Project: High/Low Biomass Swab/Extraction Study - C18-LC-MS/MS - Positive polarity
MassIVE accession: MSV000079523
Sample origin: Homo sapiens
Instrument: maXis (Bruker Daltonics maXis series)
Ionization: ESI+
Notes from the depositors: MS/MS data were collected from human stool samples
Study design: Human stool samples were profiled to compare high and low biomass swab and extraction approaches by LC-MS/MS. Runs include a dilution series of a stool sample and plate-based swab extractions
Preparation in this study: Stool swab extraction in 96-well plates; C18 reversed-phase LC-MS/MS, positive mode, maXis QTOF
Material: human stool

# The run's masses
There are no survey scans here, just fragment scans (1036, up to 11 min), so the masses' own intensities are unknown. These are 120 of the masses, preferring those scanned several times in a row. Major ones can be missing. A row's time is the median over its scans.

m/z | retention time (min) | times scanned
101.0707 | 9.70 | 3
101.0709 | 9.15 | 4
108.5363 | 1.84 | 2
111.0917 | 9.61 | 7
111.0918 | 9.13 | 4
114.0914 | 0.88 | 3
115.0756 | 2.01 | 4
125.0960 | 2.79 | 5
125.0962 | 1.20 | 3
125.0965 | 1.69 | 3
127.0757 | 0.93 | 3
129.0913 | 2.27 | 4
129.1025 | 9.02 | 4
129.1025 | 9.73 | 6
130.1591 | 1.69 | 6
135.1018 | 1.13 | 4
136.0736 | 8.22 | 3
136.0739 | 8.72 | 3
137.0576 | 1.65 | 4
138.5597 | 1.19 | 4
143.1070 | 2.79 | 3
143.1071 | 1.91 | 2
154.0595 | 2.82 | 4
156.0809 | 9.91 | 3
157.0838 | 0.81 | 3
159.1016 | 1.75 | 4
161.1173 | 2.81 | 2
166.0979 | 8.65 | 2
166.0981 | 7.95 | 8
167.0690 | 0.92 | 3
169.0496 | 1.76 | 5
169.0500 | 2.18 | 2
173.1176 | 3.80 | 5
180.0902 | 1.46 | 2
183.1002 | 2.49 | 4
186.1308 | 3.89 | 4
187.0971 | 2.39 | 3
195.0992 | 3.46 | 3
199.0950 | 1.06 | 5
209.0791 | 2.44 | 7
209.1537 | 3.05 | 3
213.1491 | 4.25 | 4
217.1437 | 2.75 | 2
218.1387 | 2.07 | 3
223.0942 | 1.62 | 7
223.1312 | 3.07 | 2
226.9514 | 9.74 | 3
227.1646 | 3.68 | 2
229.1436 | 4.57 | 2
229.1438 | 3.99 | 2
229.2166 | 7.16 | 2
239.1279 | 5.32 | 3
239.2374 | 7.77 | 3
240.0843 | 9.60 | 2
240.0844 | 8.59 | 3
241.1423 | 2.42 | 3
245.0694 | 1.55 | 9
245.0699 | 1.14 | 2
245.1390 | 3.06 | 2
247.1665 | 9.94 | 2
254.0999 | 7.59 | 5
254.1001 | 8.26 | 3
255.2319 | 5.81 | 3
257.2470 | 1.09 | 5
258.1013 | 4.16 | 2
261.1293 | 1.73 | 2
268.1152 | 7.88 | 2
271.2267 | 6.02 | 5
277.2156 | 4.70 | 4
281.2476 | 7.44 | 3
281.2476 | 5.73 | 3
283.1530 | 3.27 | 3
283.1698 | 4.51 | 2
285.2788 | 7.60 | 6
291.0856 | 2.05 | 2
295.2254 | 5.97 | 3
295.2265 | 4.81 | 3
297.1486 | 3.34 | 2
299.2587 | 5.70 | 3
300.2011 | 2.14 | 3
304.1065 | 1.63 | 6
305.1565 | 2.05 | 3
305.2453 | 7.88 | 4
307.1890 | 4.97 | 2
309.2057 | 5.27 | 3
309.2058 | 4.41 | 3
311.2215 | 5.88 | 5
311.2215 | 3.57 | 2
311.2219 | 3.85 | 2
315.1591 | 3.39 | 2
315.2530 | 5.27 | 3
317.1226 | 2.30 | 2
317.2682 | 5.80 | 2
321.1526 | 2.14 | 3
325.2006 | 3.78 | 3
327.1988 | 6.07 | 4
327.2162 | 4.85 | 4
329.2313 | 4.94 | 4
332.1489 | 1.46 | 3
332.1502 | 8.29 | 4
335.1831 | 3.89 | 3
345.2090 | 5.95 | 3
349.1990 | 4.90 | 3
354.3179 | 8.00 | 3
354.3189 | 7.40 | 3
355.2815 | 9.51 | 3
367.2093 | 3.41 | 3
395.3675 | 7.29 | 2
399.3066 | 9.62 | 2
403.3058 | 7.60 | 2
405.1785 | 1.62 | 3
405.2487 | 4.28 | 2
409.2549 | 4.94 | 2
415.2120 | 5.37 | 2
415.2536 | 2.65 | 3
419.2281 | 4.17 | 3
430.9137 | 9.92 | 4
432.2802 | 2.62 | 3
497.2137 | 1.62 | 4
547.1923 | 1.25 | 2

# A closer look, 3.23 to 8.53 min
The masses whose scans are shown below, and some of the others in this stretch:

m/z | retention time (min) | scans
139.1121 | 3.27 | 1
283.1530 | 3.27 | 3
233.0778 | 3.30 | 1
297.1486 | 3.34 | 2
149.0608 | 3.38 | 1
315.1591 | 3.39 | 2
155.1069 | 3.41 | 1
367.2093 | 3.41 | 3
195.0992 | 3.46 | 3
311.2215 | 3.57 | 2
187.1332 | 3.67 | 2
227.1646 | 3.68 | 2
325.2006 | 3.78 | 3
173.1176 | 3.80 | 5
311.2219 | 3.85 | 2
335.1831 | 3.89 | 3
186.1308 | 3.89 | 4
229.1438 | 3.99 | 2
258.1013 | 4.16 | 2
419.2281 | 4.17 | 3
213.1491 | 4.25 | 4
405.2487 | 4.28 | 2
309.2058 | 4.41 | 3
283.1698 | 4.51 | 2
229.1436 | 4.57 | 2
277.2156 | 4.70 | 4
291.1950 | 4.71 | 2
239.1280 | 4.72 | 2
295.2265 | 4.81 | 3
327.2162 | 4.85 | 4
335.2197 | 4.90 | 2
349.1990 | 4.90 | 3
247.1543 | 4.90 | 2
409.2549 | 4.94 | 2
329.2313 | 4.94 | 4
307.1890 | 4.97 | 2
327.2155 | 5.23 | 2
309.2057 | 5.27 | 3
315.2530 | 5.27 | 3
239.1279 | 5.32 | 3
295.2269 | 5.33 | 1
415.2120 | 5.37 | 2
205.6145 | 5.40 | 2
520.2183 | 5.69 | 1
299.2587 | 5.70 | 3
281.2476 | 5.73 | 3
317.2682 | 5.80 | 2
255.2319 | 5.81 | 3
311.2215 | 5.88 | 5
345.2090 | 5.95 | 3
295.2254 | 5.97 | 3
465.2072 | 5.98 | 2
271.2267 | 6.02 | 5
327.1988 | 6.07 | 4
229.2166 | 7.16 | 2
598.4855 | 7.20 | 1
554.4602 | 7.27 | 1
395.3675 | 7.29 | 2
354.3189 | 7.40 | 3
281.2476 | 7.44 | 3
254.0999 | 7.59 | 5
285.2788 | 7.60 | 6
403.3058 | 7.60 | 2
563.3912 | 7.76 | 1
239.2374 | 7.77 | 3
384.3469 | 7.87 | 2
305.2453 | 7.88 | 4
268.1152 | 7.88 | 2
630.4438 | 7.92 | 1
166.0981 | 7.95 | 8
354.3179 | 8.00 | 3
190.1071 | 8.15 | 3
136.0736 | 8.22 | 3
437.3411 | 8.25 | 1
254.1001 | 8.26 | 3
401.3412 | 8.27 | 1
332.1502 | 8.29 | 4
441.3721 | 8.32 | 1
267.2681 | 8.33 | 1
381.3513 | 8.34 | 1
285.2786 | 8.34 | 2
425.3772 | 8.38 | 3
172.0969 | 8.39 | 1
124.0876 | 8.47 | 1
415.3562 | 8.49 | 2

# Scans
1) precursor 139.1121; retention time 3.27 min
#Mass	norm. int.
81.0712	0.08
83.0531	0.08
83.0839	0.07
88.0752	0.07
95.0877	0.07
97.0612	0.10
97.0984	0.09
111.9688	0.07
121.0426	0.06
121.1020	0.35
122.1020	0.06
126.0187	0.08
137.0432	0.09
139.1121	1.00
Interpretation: Ion formula C9H15O+; adduct and structure open.

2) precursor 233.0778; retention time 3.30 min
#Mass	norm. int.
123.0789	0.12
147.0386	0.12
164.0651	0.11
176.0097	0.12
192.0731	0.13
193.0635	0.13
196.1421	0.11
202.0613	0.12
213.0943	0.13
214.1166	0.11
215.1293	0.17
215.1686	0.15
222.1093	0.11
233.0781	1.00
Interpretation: Ion formula C11H14NaO4+; adduct and structure open. This ion alone may not settle the call.

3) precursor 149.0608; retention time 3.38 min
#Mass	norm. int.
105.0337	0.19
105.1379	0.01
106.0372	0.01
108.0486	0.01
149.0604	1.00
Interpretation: Ion C9H9O2+, likely [M+H]+ of C9H8O2; structure open. (p = 0.83).
Ranked candidates for C9H8O2 [M+H]+: Vinyl benzoate, C=COC(=O)c1ccccc1 (0.09); Cinnamic acid, O=C(O)C=Cc1ccccc1 (0.03); none of these (0.88)
Assigned peaks: 105.0337 C7H5O+ (C2H4O lost); 149.0604 C9H9O2+ precursor

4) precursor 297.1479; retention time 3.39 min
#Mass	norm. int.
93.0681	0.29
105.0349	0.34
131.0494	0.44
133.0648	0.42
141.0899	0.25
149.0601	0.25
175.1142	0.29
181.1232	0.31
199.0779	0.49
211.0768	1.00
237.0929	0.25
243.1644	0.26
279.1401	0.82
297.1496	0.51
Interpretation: Ion formula probably C19H21O3+.

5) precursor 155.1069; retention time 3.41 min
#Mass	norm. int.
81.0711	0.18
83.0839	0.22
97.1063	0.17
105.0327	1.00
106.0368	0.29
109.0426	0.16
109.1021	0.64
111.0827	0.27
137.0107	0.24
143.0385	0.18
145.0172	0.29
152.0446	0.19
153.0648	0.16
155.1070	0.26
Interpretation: Ion formula C9H15O2+; adduct and structure open. Much of the strong signal is not assigned to this ion.

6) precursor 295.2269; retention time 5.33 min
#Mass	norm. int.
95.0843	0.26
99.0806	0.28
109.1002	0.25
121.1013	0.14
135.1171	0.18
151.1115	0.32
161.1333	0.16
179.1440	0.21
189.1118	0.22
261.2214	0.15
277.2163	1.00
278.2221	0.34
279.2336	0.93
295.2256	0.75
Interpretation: Ion formula C18H31O3+; adduct and structure open. (p = 0.99).
Assigned peaks: 95.0843 C7H11+; 99.0806 C6H11O+; 109.1002 C8H13+; 121.1013 C9H13+; 135.1171 C10H15+; 151.1115 C10H15O+; 161.1333 C12H17+; 179.1440 C12H19O+; 277.2163 C18H29O2+ (H2O lost); 295.2256 C18H31O3+ precursor

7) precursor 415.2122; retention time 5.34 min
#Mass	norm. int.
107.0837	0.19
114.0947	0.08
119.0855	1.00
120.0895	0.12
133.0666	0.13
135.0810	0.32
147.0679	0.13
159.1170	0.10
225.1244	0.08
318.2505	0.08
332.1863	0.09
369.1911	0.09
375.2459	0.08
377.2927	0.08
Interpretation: Ion formula C24H31O6+; adduct and structure open. (p = 0.91).
Assigned peaks: 119.0855 C9H11+; 135.0810 C9H11O+; 159.1170 C12H15+

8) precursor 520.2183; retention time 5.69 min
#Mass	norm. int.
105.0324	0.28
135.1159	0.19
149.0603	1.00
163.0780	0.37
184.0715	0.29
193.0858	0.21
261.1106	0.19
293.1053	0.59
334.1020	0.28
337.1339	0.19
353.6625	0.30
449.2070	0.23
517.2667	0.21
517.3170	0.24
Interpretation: Ion formula probably C26H34NO10+. This ion alone may not settle the call. (p = 0.67).
Assigned peaks: 105.0324 C7H5O+; 135.1159 C10H15+; 149.0603 C9H9O2+; 193.0858 C11H13O3+; 261.1106 C15H17O4+

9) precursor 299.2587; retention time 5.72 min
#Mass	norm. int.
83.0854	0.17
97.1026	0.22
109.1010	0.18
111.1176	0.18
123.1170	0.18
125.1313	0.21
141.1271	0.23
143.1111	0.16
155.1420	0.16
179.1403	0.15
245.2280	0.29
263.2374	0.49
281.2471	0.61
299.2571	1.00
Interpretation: Ion formula C18H35O3+; adduct and structure open. (p = 1.00).
Assigned peaks: 83.0854 C6H11+; 97.1026 C7H13+; 109.1010 C8H13+; 111.1176 C8H15+; 123.1170 C9H15+; 125.1313 C9H17+; 141.1271 C9H17O+; 155.1420 C10H19O+; 245.2280 C18H29+ (3 H2O lost); 263.2374 C18H31O+ (2 H2O lost); 281.2471 C18H33O2+ (H2O lost); 299.2571 C18H35O3+ precursor

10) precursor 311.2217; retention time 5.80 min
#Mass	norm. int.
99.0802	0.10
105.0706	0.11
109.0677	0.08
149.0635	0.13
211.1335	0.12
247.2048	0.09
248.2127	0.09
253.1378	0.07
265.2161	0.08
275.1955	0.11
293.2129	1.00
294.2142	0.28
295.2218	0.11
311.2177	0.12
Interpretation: Ion formula C18H31O4+; adduct and structure open. (p = 0.98).
Assigned peaks: 99.0802 C6H11O+; 105.0706 C8H9+; 211.1335 C12H19O3+; 247.2048 C17H27O+ (CH2O2 + H2O lost); 265.2161 C17H29O2+ (CH2O2 lost); 293.2129 C18H29O3+ (H2O lost)

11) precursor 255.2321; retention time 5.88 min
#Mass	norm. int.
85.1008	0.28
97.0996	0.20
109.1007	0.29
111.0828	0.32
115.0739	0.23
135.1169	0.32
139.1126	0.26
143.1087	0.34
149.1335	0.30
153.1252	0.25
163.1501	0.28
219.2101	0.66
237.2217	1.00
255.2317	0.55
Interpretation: Ion formula C16H31O2+; adduct and structure open. (p = 1.00).
Assigned peaks: 85.1008 C6H13+; 109.1007 C8H13+; 135.1169 C10H15+; 139.1126 C9H15O+; 219.2101 C16H27+ (2 H2O lost); 237.2217 C16H29O+ (H2O lost); 255.2317 C16H31O2+ precursor

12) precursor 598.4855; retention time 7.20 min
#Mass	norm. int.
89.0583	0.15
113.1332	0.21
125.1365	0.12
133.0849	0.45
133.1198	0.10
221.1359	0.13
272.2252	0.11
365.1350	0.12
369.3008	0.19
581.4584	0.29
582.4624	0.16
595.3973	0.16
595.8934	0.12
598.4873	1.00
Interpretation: Losses from the precursor: NH3 to 581.4584. Small ions: 113.1332 C8H17+, 89.0583 C4H9O2+. Often a marker: 89.0583 (polyethylene glycol unit); isomers are possible.

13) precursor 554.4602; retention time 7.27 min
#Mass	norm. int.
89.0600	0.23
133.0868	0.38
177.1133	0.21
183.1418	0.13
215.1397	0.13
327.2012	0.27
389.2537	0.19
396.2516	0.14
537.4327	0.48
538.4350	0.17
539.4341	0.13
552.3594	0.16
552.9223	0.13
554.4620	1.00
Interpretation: Losses from the precursor: NH3 to 537.4327. Small ions: 89.0600 C4H9O2+. Often a marker: 89.0600 (polyethylene glycol unit); isomers are possible.

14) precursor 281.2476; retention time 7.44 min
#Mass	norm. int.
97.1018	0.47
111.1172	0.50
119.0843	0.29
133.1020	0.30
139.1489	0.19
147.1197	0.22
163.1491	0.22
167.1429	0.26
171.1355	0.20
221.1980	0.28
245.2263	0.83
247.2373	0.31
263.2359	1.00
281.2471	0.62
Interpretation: Ion formula C18H33O2+; adduct and structure open. (p = 1.00).
Assigned peaks: 97.1018 C7H13+; 111.1172 C8H15+; 119.0843 C9H11+; 133.1020 C10H13+; 139.1489 C10H19+; 163.1491 C12H19+; 167.1429 C11H19O+; 245.2263 C18H29+ (2 H2O lost); 263.2359 C18H31O+ (H2O lost); 281.2471 C18H33O2+ precursor

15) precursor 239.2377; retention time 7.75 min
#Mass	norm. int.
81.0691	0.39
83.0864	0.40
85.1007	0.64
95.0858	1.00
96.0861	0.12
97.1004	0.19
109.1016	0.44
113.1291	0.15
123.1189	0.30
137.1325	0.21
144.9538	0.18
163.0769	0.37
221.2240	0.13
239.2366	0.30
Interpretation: Ion formula C16H31O+; adduct and structure open. (p = 1.00). Likely class: Fatty Acyls.
Assigned peaks: 81.0691 C6H9+; 83.0864 C6H11+; 85.1007 C6H13+; 95.0858 C7H11+; 97.1004 C7H13+; 109.1016 C8H13+; 137.1325 C10H17+; 239.2366 C16H31O+ precursor

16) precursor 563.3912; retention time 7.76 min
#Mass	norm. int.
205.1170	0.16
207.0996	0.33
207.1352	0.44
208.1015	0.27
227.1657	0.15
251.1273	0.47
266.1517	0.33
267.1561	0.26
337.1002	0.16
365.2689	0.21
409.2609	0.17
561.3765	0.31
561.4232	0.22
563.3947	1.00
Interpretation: No confident match or formula.

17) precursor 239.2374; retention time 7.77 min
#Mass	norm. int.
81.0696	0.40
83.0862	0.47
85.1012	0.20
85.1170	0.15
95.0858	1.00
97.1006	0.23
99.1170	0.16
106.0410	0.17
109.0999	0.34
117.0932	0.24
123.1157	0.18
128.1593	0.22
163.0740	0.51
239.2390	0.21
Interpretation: Ion formula C16H31O+; adduct and structure open. (p = 0.92).
Assigned peaks: 81.0696 C6H9+; 83.0862 C6H11+; 85.1012 C6H13+; 95.0858 C7H11+; 97.1006 C7H13+; 99.1170 C7H15+; 109.0999 C8H13+; 123.1157 C9H15+; 239.2390 C16H31O+ precursor

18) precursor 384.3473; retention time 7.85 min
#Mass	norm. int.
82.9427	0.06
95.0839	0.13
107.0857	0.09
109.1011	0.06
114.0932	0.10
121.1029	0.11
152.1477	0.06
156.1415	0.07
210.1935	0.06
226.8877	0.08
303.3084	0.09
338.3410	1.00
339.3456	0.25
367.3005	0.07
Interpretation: Ion formula C23H46NO3+; adduct and structure open. (p = 0.95).
Assigned peaks: 107.0857 C8H11+; 109.1011 C8H13+; 338.3410 C22H44NO+ (CH2O2 lost)

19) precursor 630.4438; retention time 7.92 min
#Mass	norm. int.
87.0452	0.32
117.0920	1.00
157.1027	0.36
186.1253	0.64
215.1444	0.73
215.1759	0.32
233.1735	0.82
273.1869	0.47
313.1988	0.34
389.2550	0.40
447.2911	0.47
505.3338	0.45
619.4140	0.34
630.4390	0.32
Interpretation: Small ions: 87.0452 C4H7O2+.

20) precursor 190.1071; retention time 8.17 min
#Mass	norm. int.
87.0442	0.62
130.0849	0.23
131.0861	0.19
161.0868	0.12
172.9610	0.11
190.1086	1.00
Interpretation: Ion formula C8H16NO4+; adduct and structure open. (p = 0.92).
Assigned peaks: 87.0442 C4H7O2+; 130.0849 C6H12NO2+ (C2H4O2 lost); 190.1086 C8H16NO4+ precursor

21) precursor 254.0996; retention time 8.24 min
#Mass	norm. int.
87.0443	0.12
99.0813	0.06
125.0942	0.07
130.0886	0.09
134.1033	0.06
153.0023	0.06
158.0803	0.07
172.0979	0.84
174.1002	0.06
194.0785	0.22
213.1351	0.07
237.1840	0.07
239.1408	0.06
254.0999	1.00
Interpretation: Tentatively 2-[acetyl(2-acetyloxyethyl)amino]ethyl acetate, CC(=O)OCCN(CCOC(C)=O)C(C)=O (C10H17NO5, [M+Na]+). (p = 0.52). Likely class: Carboxylic acids and derivatives. A better scan would help confirm this.
Ranked candidates for C10H17NO5 [M+Na]+: 2-[acetyl(2-acetyloxyethyl)amino]ethyl acetate, CC(=O)OCCN(CCOC(C)=O)C(C)=O (0.52); none of these (0.48)
Assigned peaks: 87.0443 C4H7O2+; 99.0813 C6H11O+; 125.0942 C6H14NaO+; 172.0979 C8H14NO3+ (C2H3NaO2 lost); 194.0785 C8H13NNaO3+ (C2H4O2 lost); 254.0999 C10H17NNaO5+ precursor

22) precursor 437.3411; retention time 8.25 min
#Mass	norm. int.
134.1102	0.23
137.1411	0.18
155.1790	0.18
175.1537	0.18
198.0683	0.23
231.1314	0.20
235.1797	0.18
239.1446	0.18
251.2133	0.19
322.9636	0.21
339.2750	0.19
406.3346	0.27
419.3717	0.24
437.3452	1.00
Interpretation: Ion formula probably C30H45O2+. A better scan would help confirm this. Much of the strong signal is not assigned to this ion.

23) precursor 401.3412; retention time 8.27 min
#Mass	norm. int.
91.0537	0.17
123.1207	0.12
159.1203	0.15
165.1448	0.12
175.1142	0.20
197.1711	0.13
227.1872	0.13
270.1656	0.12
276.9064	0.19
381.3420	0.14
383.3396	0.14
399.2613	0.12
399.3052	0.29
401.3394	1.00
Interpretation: Ion formula probably C27H45O2+. Much of the strong signal is not assigned to this ion.

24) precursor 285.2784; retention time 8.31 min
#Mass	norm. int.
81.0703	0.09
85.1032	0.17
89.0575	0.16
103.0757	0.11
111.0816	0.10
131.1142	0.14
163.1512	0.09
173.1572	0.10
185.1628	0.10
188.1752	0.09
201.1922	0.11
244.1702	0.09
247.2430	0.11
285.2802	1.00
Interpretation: Ion formula probably C18H37O2+.

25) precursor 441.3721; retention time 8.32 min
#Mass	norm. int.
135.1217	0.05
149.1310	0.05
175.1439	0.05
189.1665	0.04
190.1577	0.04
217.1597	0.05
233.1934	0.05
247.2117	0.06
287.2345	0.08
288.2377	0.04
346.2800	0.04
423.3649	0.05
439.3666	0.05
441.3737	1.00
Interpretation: Ion formula probably C30H49O2+.

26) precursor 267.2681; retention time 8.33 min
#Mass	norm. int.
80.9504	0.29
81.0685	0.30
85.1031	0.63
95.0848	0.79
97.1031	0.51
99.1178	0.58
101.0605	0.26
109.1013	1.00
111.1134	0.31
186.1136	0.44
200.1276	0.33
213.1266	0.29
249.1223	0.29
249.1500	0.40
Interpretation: Ion formula C18H35O+; adduct and structure open. Much of the strong signal is not assigned to this ion.

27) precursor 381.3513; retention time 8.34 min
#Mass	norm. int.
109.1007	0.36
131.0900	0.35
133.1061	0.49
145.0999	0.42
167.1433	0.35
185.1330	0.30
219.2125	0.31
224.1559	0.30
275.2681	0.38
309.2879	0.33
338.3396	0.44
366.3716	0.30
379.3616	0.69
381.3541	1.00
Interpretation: Ion formula C28H45+; adduct and structure open. A better scan would help confirm this. Much of the strong signal is not assigned to this ion.

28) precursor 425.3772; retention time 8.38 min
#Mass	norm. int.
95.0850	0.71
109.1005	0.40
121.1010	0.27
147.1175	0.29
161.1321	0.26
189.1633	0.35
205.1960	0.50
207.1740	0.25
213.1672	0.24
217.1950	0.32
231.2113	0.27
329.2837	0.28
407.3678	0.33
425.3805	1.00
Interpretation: Ion formula C30H49O+; adduct and structure open. (p = 1.00).
Ranked candidates for C30H48O [M+H]+: Urs-12-en-3-one, CC1CCC2(C)CCC3(C)C(=CCC4C5(C)CCC(=O)C(C)(C)C5CCC43C)C2C1C (0.06); Olean-12-en-3-one, CC1(C)CCC2(C)CCC3(C)C(=CCC4C5(C)CCC(=O)C(C)(C)C5CCC43C)C2C1 (0.04); none of these (0.90)
Assigned peaks: 95.0850 C7H11+; 109.1005 C8H13+; 121.1010 C9H13+; 147.1175 C11H15+; 161.1321 C12H17+; 189.1633 C14H21+; 205.1960 C15H25+; 207.1740 C14H23O+; 217.1950 C16H25+; 231.2113 C17H27+; 329.2837 C23H37O+ (C7H12 lost); 407.3678 C30H47+ (H2O lost); 425.3805 C30H49O+ precursor

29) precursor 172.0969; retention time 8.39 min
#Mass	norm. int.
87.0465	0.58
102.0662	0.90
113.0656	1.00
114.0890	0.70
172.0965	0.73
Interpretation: Ion formula probably C8H14NO3+. A better scan would help confirm this.

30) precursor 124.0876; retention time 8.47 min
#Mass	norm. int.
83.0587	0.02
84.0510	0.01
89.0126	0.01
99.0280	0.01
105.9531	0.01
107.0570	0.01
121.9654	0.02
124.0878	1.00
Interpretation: Ion formula probably C6H10N3+.

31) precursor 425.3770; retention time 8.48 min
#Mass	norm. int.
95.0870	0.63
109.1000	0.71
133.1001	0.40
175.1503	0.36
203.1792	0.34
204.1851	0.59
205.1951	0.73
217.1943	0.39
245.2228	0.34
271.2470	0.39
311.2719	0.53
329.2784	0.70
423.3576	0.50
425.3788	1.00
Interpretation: Ion formula probably C30H49O+. Much of the strong signal is not assigned to this ion.

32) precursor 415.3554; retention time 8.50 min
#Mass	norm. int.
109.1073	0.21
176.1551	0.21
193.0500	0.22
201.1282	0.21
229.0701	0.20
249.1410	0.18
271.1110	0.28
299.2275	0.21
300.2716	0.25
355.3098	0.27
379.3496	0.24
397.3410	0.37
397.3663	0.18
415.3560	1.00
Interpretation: Ion formula probably C28H47O2+. A better scan would help confirm this. Much of the strong signal is not assigned to this ion.

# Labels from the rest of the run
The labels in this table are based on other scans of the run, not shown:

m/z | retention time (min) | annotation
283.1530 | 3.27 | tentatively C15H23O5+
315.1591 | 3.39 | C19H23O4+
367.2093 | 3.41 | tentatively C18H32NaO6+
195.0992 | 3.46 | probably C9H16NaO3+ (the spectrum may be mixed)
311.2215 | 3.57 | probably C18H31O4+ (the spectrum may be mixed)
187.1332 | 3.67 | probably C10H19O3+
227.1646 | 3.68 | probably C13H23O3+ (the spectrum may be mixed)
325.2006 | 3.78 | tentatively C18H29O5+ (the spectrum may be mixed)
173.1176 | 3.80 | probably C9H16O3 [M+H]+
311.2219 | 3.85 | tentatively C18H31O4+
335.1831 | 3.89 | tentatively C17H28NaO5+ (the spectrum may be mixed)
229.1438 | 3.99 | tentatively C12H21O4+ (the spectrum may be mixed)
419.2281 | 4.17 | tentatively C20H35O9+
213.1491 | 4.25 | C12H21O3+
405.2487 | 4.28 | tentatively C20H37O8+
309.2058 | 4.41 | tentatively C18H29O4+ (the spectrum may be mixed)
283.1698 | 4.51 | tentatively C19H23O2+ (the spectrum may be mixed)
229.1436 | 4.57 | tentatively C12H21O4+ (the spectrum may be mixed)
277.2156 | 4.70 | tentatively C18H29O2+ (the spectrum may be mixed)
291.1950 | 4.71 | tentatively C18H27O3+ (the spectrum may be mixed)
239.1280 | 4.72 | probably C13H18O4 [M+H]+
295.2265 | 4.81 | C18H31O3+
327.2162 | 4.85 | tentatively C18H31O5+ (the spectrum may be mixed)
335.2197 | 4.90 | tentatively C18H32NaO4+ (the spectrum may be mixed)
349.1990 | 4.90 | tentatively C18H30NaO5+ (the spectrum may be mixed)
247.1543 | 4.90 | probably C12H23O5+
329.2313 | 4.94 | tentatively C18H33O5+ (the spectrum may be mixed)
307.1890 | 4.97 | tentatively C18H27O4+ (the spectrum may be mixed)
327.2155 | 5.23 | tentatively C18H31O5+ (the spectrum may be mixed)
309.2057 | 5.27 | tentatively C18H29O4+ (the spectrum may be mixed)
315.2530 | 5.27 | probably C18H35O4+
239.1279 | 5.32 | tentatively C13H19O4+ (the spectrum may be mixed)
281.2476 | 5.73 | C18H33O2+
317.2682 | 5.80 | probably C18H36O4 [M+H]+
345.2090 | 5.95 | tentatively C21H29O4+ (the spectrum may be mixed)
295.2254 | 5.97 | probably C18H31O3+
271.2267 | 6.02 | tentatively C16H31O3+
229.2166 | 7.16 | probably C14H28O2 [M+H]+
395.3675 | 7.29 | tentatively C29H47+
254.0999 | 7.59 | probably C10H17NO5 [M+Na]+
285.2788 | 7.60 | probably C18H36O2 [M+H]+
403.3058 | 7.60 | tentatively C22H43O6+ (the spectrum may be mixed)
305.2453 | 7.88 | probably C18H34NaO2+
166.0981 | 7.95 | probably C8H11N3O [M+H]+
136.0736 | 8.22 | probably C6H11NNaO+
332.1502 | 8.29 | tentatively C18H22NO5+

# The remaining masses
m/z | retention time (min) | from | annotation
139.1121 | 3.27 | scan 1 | probably C9H15O+
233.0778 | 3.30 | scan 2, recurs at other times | probably C11H14NaO4+ (perhaps background, or a peak's tail)
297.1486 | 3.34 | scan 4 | tentatively C19H21O3+
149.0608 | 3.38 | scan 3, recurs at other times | probably C9H8O2 [M+H]+ (perhaps background, or a peak's tail)
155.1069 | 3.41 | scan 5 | probably C9H15O2+ (the spectrum may be mixed)
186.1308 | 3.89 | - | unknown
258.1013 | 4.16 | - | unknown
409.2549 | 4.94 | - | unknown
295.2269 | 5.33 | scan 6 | C18H31O3+
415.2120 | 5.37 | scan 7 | C24H31O6+
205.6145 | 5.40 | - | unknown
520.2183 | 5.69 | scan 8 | tentatively C26H34NO10+
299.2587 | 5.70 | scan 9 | C18H35O3+
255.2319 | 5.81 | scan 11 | C16H31O2+
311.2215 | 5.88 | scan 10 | C18H31O4+
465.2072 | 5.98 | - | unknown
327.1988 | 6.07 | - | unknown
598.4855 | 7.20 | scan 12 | unknown
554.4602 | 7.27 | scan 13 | unknown
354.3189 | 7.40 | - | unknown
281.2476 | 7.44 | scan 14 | C18H33O2+
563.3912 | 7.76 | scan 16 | unknown
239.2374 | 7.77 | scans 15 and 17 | C16H31O+
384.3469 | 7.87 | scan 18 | C23H46NO3+
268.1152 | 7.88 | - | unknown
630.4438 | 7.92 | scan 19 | unknown
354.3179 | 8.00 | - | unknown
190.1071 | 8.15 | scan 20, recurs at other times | C8H16NO4+ (perhaps background, or a peak's tail)
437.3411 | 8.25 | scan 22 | tentatively C30H45O2+ (the spectrum may be mixed)
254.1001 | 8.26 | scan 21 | tentatively 2-[acetyl(2-acetyloxyethyl)amino]ethyl acetate, C10H17NO5 [M+Na]+, usually a lab contaminant
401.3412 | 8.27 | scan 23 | tentatively C27H45O2+ (the spectrum may be mixed)
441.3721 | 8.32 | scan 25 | tentatively C30H49O2+
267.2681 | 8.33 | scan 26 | probably C18H35O+ (the spectrum may be mixed)
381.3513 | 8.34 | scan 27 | probably C28H45+ (the spectrum may be mixed)
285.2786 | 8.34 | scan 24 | tentatively C18H37O2+
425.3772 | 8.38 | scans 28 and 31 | C30H49O+
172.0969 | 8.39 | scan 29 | tentatively C8H14NO3+
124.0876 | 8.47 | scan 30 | tentatively C6H10N3+
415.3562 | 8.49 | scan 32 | tentatively C28H47O2+ (the spectrum may be mixed)